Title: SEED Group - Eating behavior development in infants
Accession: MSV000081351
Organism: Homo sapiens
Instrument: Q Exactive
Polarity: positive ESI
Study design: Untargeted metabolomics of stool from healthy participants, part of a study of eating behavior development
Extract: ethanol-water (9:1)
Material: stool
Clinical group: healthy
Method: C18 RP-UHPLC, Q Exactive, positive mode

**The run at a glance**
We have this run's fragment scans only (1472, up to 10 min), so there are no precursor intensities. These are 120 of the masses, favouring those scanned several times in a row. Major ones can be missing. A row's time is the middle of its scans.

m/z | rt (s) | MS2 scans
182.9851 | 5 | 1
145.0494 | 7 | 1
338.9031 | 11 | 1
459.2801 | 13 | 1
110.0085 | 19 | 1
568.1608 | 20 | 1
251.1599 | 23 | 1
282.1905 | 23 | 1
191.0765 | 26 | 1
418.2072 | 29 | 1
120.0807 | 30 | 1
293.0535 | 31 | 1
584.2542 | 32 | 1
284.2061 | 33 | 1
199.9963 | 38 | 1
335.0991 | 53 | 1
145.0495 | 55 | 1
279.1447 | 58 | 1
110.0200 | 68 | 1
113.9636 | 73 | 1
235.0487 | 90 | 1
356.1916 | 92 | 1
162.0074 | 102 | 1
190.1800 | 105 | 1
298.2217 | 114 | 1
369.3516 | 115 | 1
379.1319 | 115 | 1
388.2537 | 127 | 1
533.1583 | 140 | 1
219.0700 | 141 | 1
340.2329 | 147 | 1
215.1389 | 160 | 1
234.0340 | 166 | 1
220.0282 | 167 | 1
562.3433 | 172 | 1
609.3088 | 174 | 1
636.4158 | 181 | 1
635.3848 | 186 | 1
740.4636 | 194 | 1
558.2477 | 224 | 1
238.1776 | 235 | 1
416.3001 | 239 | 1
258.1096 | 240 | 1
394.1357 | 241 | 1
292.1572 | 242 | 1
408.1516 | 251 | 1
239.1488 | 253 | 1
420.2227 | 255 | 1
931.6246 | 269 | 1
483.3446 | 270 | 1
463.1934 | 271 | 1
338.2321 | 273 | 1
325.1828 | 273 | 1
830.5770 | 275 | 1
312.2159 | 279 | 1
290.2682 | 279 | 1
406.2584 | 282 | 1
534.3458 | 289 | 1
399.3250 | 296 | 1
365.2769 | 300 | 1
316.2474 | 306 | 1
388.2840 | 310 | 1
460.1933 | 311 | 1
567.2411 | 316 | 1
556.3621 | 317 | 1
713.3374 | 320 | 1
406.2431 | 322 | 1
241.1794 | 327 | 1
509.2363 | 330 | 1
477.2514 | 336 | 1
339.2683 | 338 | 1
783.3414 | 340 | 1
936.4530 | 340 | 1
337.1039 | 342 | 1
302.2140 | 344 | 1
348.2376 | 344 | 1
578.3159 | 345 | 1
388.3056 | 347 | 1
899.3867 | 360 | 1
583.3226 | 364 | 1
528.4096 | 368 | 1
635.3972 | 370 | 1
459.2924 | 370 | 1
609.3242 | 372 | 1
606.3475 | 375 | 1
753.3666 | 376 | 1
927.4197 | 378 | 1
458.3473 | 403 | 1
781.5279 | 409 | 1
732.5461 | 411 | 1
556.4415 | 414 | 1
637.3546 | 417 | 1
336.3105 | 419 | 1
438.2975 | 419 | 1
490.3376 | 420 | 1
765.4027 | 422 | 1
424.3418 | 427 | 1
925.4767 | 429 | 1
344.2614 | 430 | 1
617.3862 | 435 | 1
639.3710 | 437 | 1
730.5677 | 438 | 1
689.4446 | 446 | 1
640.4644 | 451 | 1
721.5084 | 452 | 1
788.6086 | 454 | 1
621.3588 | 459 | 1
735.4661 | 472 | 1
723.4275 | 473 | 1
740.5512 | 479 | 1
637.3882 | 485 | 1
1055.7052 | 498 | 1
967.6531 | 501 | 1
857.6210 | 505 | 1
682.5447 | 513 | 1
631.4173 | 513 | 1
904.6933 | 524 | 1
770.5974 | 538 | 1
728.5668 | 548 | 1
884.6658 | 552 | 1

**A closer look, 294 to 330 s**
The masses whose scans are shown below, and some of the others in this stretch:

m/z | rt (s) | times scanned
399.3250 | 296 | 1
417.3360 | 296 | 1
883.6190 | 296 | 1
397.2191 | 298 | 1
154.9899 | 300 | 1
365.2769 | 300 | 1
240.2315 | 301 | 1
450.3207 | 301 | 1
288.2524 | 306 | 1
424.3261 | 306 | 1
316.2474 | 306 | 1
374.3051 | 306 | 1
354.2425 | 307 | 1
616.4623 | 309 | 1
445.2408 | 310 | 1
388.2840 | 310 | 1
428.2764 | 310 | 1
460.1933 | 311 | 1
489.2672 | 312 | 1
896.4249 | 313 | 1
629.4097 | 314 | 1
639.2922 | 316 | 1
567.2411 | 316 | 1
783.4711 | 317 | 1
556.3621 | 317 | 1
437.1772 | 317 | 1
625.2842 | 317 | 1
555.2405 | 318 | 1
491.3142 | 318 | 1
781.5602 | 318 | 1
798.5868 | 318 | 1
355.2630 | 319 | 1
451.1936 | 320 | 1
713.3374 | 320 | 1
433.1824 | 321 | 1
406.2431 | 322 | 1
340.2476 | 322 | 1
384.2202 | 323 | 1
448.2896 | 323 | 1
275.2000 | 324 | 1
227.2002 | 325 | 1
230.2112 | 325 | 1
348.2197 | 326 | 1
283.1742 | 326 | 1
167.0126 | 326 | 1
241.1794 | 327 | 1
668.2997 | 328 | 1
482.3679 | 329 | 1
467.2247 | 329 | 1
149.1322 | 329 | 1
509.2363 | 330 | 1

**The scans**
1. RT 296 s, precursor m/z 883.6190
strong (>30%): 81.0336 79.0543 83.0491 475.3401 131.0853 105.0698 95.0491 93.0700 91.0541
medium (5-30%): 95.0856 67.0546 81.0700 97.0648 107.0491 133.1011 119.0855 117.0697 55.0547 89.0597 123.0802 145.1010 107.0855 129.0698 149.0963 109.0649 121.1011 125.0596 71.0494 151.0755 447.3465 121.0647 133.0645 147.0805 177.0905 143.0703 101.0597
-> Fragments with one fitting formula: 151.0755 C9H11O2+, 149.0963 C10H13O+, 145.1010 C11H13+, 143.0703 C7H11O3+, 131.0853 C10H11+, 129.0698 C10H9+, 125.0596 C7H9O2+, 123.0802 C8H11O+, 121.1011 C9H13+, 121.0647 C8H9O+, 119.0855 C9H11+, 117.0697 C9H9+, 109.0649 C7H9O+, 107.0855 C8H11+, 107.0491 C7H7O+, 105.0698 C8H9+, 101.0597 C5H9O2+, 97.0648 C6H9O+, 95.0856 C7H11+, 95.0491 C6H7O+, 93.0700 C7H9+, 91.0541 C7H7+, 89.0597 C4H9O2+, 83.0491 C5H7O+, 81.0700 C6H9+, 81.0336 C5H5O+, 79.0543 C6H7+, 71.0494 C4H7O+, 67.0546 C5H7+, 55.0547 C4H7+. Often a marker: 91.0541 (benzyl or tropylium), 89.0597 (polyethylene glycol unit); isomers are possible.

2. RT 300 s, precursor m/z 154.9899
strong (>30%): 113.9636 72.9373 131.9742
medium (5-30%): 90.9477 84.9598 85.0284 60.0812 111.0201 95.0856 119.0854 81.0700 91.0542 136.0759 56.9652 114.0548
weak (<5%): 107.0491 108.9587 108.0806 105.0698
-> Reads as inorganic or metal-containing ion.

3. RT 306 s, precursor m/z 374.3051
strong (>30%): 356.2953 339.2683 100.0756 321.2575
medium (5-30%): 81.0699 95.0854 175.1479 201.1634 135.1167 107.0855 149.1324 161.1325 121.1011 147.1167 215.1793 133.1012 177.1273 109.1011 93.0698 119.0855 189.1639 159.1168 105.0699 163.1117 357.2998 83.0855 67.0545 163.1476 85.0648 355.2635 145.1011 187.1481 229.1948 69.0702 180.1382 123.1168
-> Level 3: related to the [M+H-H2O]+ ion of Deoxycholic acid, CC(CCC(=O)O)C1CCC2C3CCC4CC(O)CCC4(C)C3CC(O)C12C, with +HN -O (-0.9840 Da). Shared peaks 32, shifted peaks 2. That gives C24H40NO2+. Probably O replaced by NH (such as acid to amide); the site is not known. The link is tentative.
Annotated peaks: 67.0545 C5H7+ | 69.0702 C5H9+ | 81.0699 C6H9+ | 83.0855 C6H11+ | 85.0648 C5H9O+ | 93.0698 C7H9+ | 95.0854 C7H11+ | 105.0699 C8H9+ | 107.0855 C8H11+ | 109.1011 C8H13+ | 119.0855 C9H11+ | 121.1011 C9H13+ | 123.1168 C9H15+ | 135.1167 C10H15+ | 145.1011 C11H13+ | 147.1167 C11H15+ | 149.1324 C11H17+ | 159.1168 C12H15+ | 161.1325 C12H17+ | 163.1476 C12H19+ | 175.1479 C13H19+ (C11H21NO2 lost) | 180.1382 C11H18NO+ (C13H22O lost) | 187.1481 C14H19+ (C10H21NO2 lost) | 189.1639 C14H21+ (C10H19NO2 lost) | 201.1634 C15H21+ (C9H19NO2 lost) | 215.1793 C16H23+ (C8H17NO2 lost) | 321.2575 C24H33+ (2 H2O + NH3 lost) | 339.2683 C24H35O+ (H2O + NH3 lost) | 356.2953 C24H38NO+ (H2O lost)

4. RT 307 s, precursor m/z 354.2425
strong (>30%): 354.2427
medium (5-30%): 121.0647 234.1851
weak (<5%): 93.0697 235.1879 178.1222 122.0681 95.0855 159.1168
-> Ion C23H32NO2+, likely [M+H]+ of C23H31NO2; structure open.
Annotated peaks: 93.0697 C7H9+ | 95.0855 C7H11+ | 121.0647 C8H9O+ | 159.1168 C12H15+ (C11H17NO2 lost) | 178.1222 C11H16NO+ (C12H16O lost) | 234.1851 C15H24NO+ (C8H8O lost) | 354.2427 C23H32NO2+ precursor

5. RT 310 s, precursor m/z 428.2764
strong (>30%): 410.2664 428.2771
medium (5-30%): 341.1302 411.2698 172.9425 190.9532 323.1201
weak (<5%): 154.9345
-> Ion formula probably C24H39NNaO4+. This ion alone may not settle the call.
Annotated peaks: 410.2664 C24H37NNaO3+ (H2O lost) | 428.2771 C24H39NNaO4+ precursor

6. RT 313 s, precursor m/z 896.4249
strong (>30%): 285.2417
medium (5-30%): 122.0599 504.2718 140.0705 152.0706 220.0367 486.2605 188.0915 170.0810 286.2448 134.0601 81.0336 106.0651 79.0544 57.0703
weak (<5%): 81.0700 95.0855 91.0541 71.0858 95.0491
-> Fragments with one fitting formula: 170.0810 C8H12NO3+, 152.0706 C8H10NO2+, 140.0705 C7H10NO2+, 122.0599 C7H8NO+, 106.0651 C7H8N+, 81.0336 C5H5O+, 79.0544 C6H7+, 57.0703 C4H9+.

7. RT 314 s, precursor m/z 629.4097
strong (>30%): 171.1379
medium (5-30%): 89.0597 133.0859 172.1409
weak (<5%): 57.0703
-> Composition C30H61O13+; not identified further. Likely class: Fatty Acyls.
Annotated peaks: 57.0703 C4H9+ | 89.0597 C4H9O2+ | 171.1379 C10H19O2+

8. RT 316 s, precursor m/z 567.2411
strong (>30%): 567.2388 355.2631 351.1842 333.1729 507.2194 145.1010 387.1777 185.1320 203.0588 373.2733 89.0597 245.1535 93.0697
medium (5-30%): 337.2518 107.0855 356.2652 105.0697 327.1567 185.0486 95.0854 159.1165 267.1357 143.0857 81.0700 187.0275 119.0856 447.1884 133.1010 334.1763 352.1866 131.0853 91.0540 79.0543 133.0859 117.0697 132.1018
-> Precursor loses C2H4O2 to 507.2194, C6H12O6 to 387.1777. Fragments with one fitting formula: 159.1165 C12H15+, 145.1010 C11H13+, 143.0857 C11H11+, 132.1018 C6H14NO2+, 131.0853 C10H11+, 119.0856 C9H11+, 117.0697 C9H9+, 107.0855 C8H11+, 105.0697 C8H9+, 95.0854 C7H11+, 93.0697 C7H9+, 91.0540 C7H7+, 89.0597 C4H9O2+, 81.0700 C6H9+, 79.0543 C6H7+. Often a marker: 91.0540 (benzyl or tropylium), 89.0597 (polyethylene glycol unit); isomers are possible.

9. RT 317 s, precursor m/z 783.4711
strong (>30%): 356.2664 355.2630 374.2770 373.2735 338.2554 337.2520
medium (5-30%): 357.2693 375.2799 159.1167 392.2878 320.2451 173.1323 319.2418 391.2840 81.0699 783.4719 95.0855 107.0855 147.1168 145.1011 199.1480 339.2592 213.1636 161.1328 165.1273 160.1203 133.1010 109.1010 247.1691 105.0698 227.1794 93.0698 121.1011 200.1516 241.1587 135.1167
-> Ion formula probably C36H72NaO16+. This ion alone may not settle the call.

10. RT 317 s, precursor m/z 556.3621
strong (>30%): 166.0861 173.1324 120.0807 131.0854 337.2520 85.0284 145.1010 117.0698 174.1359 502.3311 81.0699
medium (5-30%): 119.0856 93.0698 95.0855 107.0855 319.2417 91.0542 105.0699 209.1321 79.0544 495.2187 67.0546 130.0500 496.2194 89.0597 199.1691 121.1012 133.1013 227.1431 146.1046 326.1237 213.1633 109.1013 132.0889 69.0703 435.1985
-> [M+H]+ of C33H49NO6; probably Phe-CA, CC(CCC(=O)NC(Cc1ccccc1)C(=O)O)C1CCC2C3C(O)CC4CC(O)CCC4(C)C3CC(O)C12C or a near isomer.
Annotated peaks: 67.0546 C5H7+ | 69.0703 C5H9+ | 79.0544 C6H7+ | 81.0699 C6H9+ | 85.0284 C4H5O2+ | 91.0542 C7H7+ | 93.0698 C7H9+ | 95.0855 C7H11+ | 105.0699 C8H9+ | 107.0855 C8H11+ | 109.1013 C8H13+ | 117.0698 C9H9+ | 119.0856 C9H11+ | 120.0807 C8H10N+ | 121.1012 C9H13+ | 130.0500 C5H8NO3+ | 131.0854 C10H11+ | 145.1010 C11H13+ | 166.0861 C9H12NO2+ | 173.1324 C13H17+ | 199.1691 C12H23O2+ | 209.1321 C16H17+ | 213.1633 C16H21+ | 227.1431 C16H19O+ | 319.2417 C24H31+ | 337.2520 C24H33O+ | 502.3311 C33H44NO3+ (3 H2O lost)

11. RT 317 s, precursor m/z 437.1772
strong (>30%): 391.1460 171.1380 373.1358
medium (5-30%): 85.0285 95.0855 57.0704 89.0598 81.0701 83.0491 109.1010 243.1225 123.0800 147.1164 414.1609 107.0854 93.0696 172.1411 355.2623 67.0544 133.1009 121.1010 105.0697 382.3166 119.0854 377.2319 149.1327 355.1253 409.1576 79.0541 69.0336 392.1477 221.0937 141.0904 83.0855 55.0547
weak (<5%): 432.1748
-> Fragments with one fitting formula: 171.1380 C10H19O2+, 149.1327 C11H17+, 147.1164 C11H15+, 121.1010 C9H13+, 119.0854 C9H11+, 109.1010 C8H13+, 107.0854 C8H11+, 105.0697 C8H9+, 95.0855 C7H11+, 93.0696 C7H9+, 89.0598 C4H9O2+, 85.0285 C4H5O2+, 83.0855 C6H11+, 83.0491 C5H7O+, 81.0701 C6H9+, 79.0541 C6H7+, 69.0336 C4H5O+, 67.0544 C5H7+, 57.0704 C4H9+, 55.0547 C4H7+. Often a marker: 89.0598 (polyethylene glycol unit); isomers are possible.

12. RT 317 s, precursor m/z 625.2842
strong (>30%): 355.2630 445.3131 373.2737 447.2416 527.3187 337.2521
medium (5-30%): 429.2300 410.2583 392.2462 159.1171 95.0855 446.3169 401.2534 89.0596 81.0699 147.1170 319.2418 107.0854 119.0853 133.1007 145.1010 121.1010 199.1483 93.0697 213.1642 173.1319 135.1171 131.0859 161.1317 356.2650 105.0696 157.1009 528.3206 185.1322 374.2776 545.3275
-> Ion formula probably C26H50NaO13S+. This ion alone may not settle the call.
Annotated peaks: 81.0699 C6H9+ | 89.0596 C4H9O2+ | 93.0697 C7H9+ | 95.0855 C7H11+ | 105.0696 C8H9+ | 107.0854 C8H11+ | 119.0853 C9H11+ | 121.1010 C9H13+ | 131.0859 C10H11+ | 135.1171 C10H15+ | 145.1010 C11H13+ | 147.1170 C11H15+ | 157.1009 C12H13+ | 159.1171 C12H15+ | 161.1317 C12H17+ | 173.1319 C13H17+ | 185.1322 C14H17+ | 199.1483 C15H19+ | 213.1642 C16H21+ | 373.2737 C24H37O3+ | 401.2534 C21H37O7+ | 445.3131 C22H46NaO7+ (C4H4O6S lost) | 527.3187 C26H48NaO9+ (H2O4S lost) | 545.3275 C26H50NaO10+ (SO3 lost)

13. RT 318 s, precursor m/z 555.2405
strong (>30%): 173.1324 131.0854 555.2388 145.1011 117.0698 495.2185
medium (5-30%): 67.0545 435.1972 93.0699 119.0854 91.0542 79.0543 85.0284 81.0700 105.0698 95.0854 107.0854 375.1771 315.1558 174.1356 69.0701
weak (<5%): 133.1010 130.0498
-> Ion formula probably C25H40NaO12+. This ion alone may not settle the call.
Annotated peaks: 67.0545 C5H7+ | 69.0701 C5H9+ | 79.0543 C6H7+ | 81.0700 C6H9+ | 85.0284 C4H5O2+ | 91.0542 C7H7+ | 93.0699 C7H9+ | 95.0854 C7H11+ | 105.0698 C8H9+ | 107.0854 C8H11+ | 117.0698 C9H9+ | 119.0854 C9H11+ | 131.0854 C10H11+ | 145.1011 C11H13+ | 173.1324 C13H17+ | 315.1558 C17H24NaO4+ | 375.1771 C19H28NaO6+ (C6H12O6 lost) | 435.1972 C21H32NaO8+ (C4H8O4 lost) | 495.2185 C23H36NaO10+ (C2H4O2 lost) | 555.2388 C25H40NaO12+ precursor

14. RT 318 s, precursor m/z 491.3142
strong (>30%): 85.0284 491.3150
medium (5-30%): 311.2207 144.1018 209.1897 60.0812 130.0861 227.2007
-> Fragments with one fitting formula: 144.1018 C7H14NO2+, 130.0861 C6H12NO2+, 85.0284 C4H5O2+, 60.0812 C3H10N+. Often a marker: 85.0284 (the acylcarnitine marker); isomers are possible. Candidate ion formulas, none certain: C24H47N2O6S+ 0.31.

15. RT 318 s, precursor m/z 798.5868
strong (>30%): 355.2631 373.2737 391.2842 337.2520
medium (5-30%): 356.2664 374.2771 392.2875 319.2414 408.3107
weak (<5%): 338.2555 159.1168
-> Ion formula probably C48H80NO8+. This ion alone may not settle the call.
Annotated peaks: 159.1168 C12H15+ | 319.2414 C24H31+ | 337.2520 C24H33O+ | 355.2631 C24H35O2+ | 373.2737 C24H37O3+ | 391.2842 C24H39O4+ | 408.3107 C24H42NO4+

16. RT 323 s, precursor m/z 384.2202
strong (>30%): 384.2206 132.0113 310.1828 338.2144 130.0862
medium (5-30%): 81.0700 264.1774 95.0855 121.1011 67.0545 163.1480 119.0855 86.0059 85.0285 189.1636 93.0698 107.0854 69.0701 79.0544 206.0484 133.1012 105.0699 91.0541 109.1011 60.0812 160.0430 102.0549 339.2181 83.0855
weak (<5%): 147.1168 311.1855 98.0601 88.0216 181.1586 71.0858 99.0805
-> Ion C20H34NO4S+, likely [M+H]+ of C20H33NO4S; structure open.
Annotated peaks: 60.0812 C3H10N+ | 67.0545 C5H7+ | 69.0701 C5H9+ | 71.0858 C5H11+ | 79.0544 C6H7+ | 81.0700 C6H9+ | 83.0855 C6H11+ | 85.0285 C4H5O2+ | 86.0059 C3H4NS+ | 88.0216 C3H6NS+ | 91.0541 C7H7+ | 93.0698 C7H9+ | 95.0855 C7H11+ | 98.0601 C5H8NO+ | 99.0805 C6H11O+ | 102.0549 C4H8NO2+ | 105.0699 C8H9+ | 107.0854 C8H11+ | 109.1011 C8H13+ | 119.0855 C9H11+ | 121.1011 C9H13+ | 130.0862 C6H12NO2+ | 132.0113 C4H6NO2S+ | 147.1168 C11H15+ | 160.0430 C6H10NO2S+ | 163.1480 C12H19+ | 181.1586 C12H21O+ | 189.1636 C14H21+ (C6H13NO4S lost) | 206.0484 C7H12NO4S+ (C13H22 lost) | 264.1774 C16H26NS+ (C4H8O4 lost) | 310.1828 C17H28NO2S+ (C3H6O2 lost) | 338.2144 C19H32NO2S+ (CH2O2 lost) | 384.2206 C20H34NO4S+ precursor

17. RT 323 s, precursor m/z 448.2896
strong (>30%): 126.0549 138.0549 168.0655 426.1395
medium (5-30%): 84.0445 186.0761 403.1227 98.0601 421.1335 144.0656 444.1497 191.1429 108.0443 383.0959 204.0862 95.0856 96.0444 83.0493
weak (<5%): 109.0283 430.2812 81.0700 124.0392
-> Ion C22H42NO8+, likely [M+H]+ of C22H41NO8; structure open.
Candidates for C22H41NO8 [M+H]+, with the chance of each: CC(=O)N(C(=O)CCCCCCCCCCCCCO)C1C(O)OC(CO)C(O)C1O (in silico): 0.09 | CCCCCCCCCCCC(O)CC(=O)C1(O)OC(CO)C(O)C(O)C1NC(C)=O: 0.05 | CCCCCCCCCCCC(O)CC(=O)OC1OC(CO)C(O)C(O)C1NC(C)=O: 0.05 | not listed: 0.81
Annotated peaks: 81.0700 C6H9+ | 83.0493 C5H7O+ | 84.0445 C4H6NO+ | 95.0856 C7H11+ | 96.0444 C5H6NO+ | 98.0601 C5H8NO+ | 108.0443 C6H6NO+ | 109.0283 C6H5O2+ | 124.0392 C6H6NO2+ | 126.0549 C6H8NO2+ | 138.0549 C7H8NO2+ | 144.0656 C6H10NO3+ | 168.0655 C8H10NO3+ | 186.0761 C8H12NO4+ | 191.1429 C13H19O+ | 204.0862 C8H14NO5+ | 430.2812 C22H40NO7+ (H2O lost)

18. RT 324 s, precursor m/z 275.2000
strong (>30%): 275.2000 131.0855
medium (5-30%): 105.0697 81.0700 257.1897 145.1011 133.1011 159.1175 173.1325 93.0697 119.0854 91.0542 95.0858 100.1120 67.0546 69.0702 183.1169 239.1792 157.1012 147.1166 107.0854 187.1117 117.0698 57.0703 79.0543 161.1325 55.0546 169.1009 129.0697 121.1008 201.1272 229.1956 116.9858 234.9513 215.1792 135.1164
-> Composition C18H27O2+; not identified further. Likely class: Fatty Acyls.
Annotated peaks: 55.0546 C4H7+ | 57.0703 C4H9+ | 67.0546 C5H7+ | 69.0702 C5H9+ | 79.0543 C6H7+ (C12H20O2 lost) | 81.0700 C6H9+ (C12H18O2 lost) | 91.0542 C7H7+ (C11H20O2 lost) | 93.0697 C7H9+ (C11H18O2 lost) | 95.0858 C7H11+ (C11H16O2 lost) | 105.0697 C8H9+ (C10H18O2 lost) | 107.0854 C8H11+ (C10H16O2 lost) | 117.0698 C9H9+ (C9H18O2 lost) | 119.0854 C9H11+ (C9H16O2 lost) | 121.1008 C9H13+ (C9H14O2 lost) | 129.0697 C10H9+ (C8H18O2 lost) | 131.0855 C10H11+ (C8H16O2 lost) | 135.1164 C10H15+ (C8H12O2 lost) | 145.1011 C11H13+ (C7H14O2 lost) | 147.1166 C11H15+ (C7H12O2 lost) | 157.1012 C12H13+ (C6H14O2 lost) | 159.1175 C12H15+ (C6H12O2 lost) | 161.1325 C12H17+ (C6H10O2 lost) | 173.1325 C13H17+ (C5H10O2 lost) | 187.1117 C13H15O+ (C5H12O lost) | 201.1272 C14H17O+ (C4H10O lost) | 215.1792 C16H23+ (C2H4O2 lost) | 229.1956 C17H25+ (CH2O2 lost) | 239.1792 C18H23+ (2 H2O lost) | 257.1897 C18H25O+ (H2O lost) | 275.2000 C18H27O2+ precursor

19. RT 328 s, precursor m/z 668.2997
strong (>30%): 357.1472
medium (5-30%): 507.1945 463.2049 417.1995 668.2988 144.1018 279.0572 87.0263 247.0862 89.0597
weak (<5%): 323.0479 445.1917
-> Fragments with one fitting formula: 144.1018 C7H14NO2+, 89.0597 C4H9O2+. Candidate ion formulas, none certain: C35H46N3O8S+ 0.10.

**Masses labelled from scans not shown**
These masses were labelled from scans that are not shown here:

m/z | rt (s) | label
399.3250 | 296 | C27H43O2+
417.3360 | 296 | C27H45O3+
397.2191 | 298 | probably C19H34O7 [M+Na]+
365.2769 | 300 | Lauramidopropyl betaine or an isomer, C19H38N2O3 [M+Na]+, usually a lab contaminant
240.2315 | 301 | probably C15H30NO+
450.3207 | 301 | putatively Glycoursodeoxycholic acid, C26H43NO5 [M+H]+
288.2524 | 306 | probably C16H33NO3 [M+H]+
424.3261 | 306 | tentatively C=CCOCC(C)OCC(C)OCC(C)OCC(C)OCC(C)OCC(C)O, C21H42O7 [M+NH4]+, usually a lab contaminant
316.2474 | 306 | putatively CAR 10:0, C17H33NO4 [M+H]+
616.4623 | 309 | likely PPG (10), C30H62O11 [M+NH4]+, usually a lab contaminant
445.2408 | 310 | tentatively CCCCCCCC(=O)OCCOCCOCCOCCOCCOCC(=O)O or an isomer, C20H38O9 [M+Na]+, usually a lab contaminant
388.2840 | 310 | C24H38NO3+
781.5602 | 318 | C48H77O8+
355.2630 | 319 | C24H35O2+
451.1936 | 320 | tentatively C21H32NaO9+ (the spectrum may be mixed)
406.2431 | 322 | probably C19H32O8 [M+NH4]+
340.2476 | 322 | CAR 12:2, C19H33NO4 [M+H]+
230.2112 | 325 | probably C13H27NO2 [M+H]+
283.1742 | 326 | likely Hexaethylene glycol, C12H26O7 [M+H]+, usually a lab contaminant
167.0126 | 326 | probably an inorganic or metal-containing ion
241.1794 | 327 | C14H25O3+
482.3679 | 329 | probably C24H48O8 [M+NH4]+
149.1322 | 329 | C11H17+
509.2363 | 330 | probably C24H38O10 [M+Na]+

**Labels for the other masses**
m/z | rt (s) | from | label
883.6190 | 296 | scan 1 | unlabelled
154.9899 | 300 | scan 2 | probably an inorganic or metal-containing ion
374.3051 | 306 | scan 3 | C24H40NO2+
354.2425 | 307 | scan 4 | probably C23H31NO2 [M+H]+
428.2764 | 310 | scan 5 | tentatively C24H39NNaO4+
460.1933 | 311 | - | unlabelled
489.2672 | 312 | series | likely a PEG-type polymer or detergent, in a series 44.026 Da apart in neutral mass
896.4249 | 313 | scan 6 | unlabelled
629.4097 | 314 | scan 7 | C30H61O13+
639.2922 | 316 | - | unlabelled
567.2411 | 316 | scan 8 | unlabelled
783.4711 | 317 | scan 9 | tentatively C36H72NaO16+
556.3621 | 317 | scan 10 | likely Phe-CA or an isomer, C33H49NO6 [M+H]+
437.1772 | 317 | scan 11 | unlabelled
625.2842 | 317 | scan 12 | tentatively C26H50NaO13S+
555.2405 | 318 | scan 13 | tentatively C25H40NaO12+
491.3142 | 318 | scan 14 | unlabelled
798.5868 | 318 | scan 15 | tentatively C48H80NO8+
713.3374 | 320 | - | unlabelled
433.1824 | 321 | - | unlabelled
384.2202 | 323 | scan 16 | probably C20H33NO4S [M+H]+
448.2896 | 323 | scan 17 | probably C22H41NO8 [M+H]+
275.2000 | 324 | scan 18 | C18H27O2+
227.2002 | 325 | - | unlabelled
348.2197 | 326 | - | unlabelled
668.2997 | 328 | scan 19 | unlabelled
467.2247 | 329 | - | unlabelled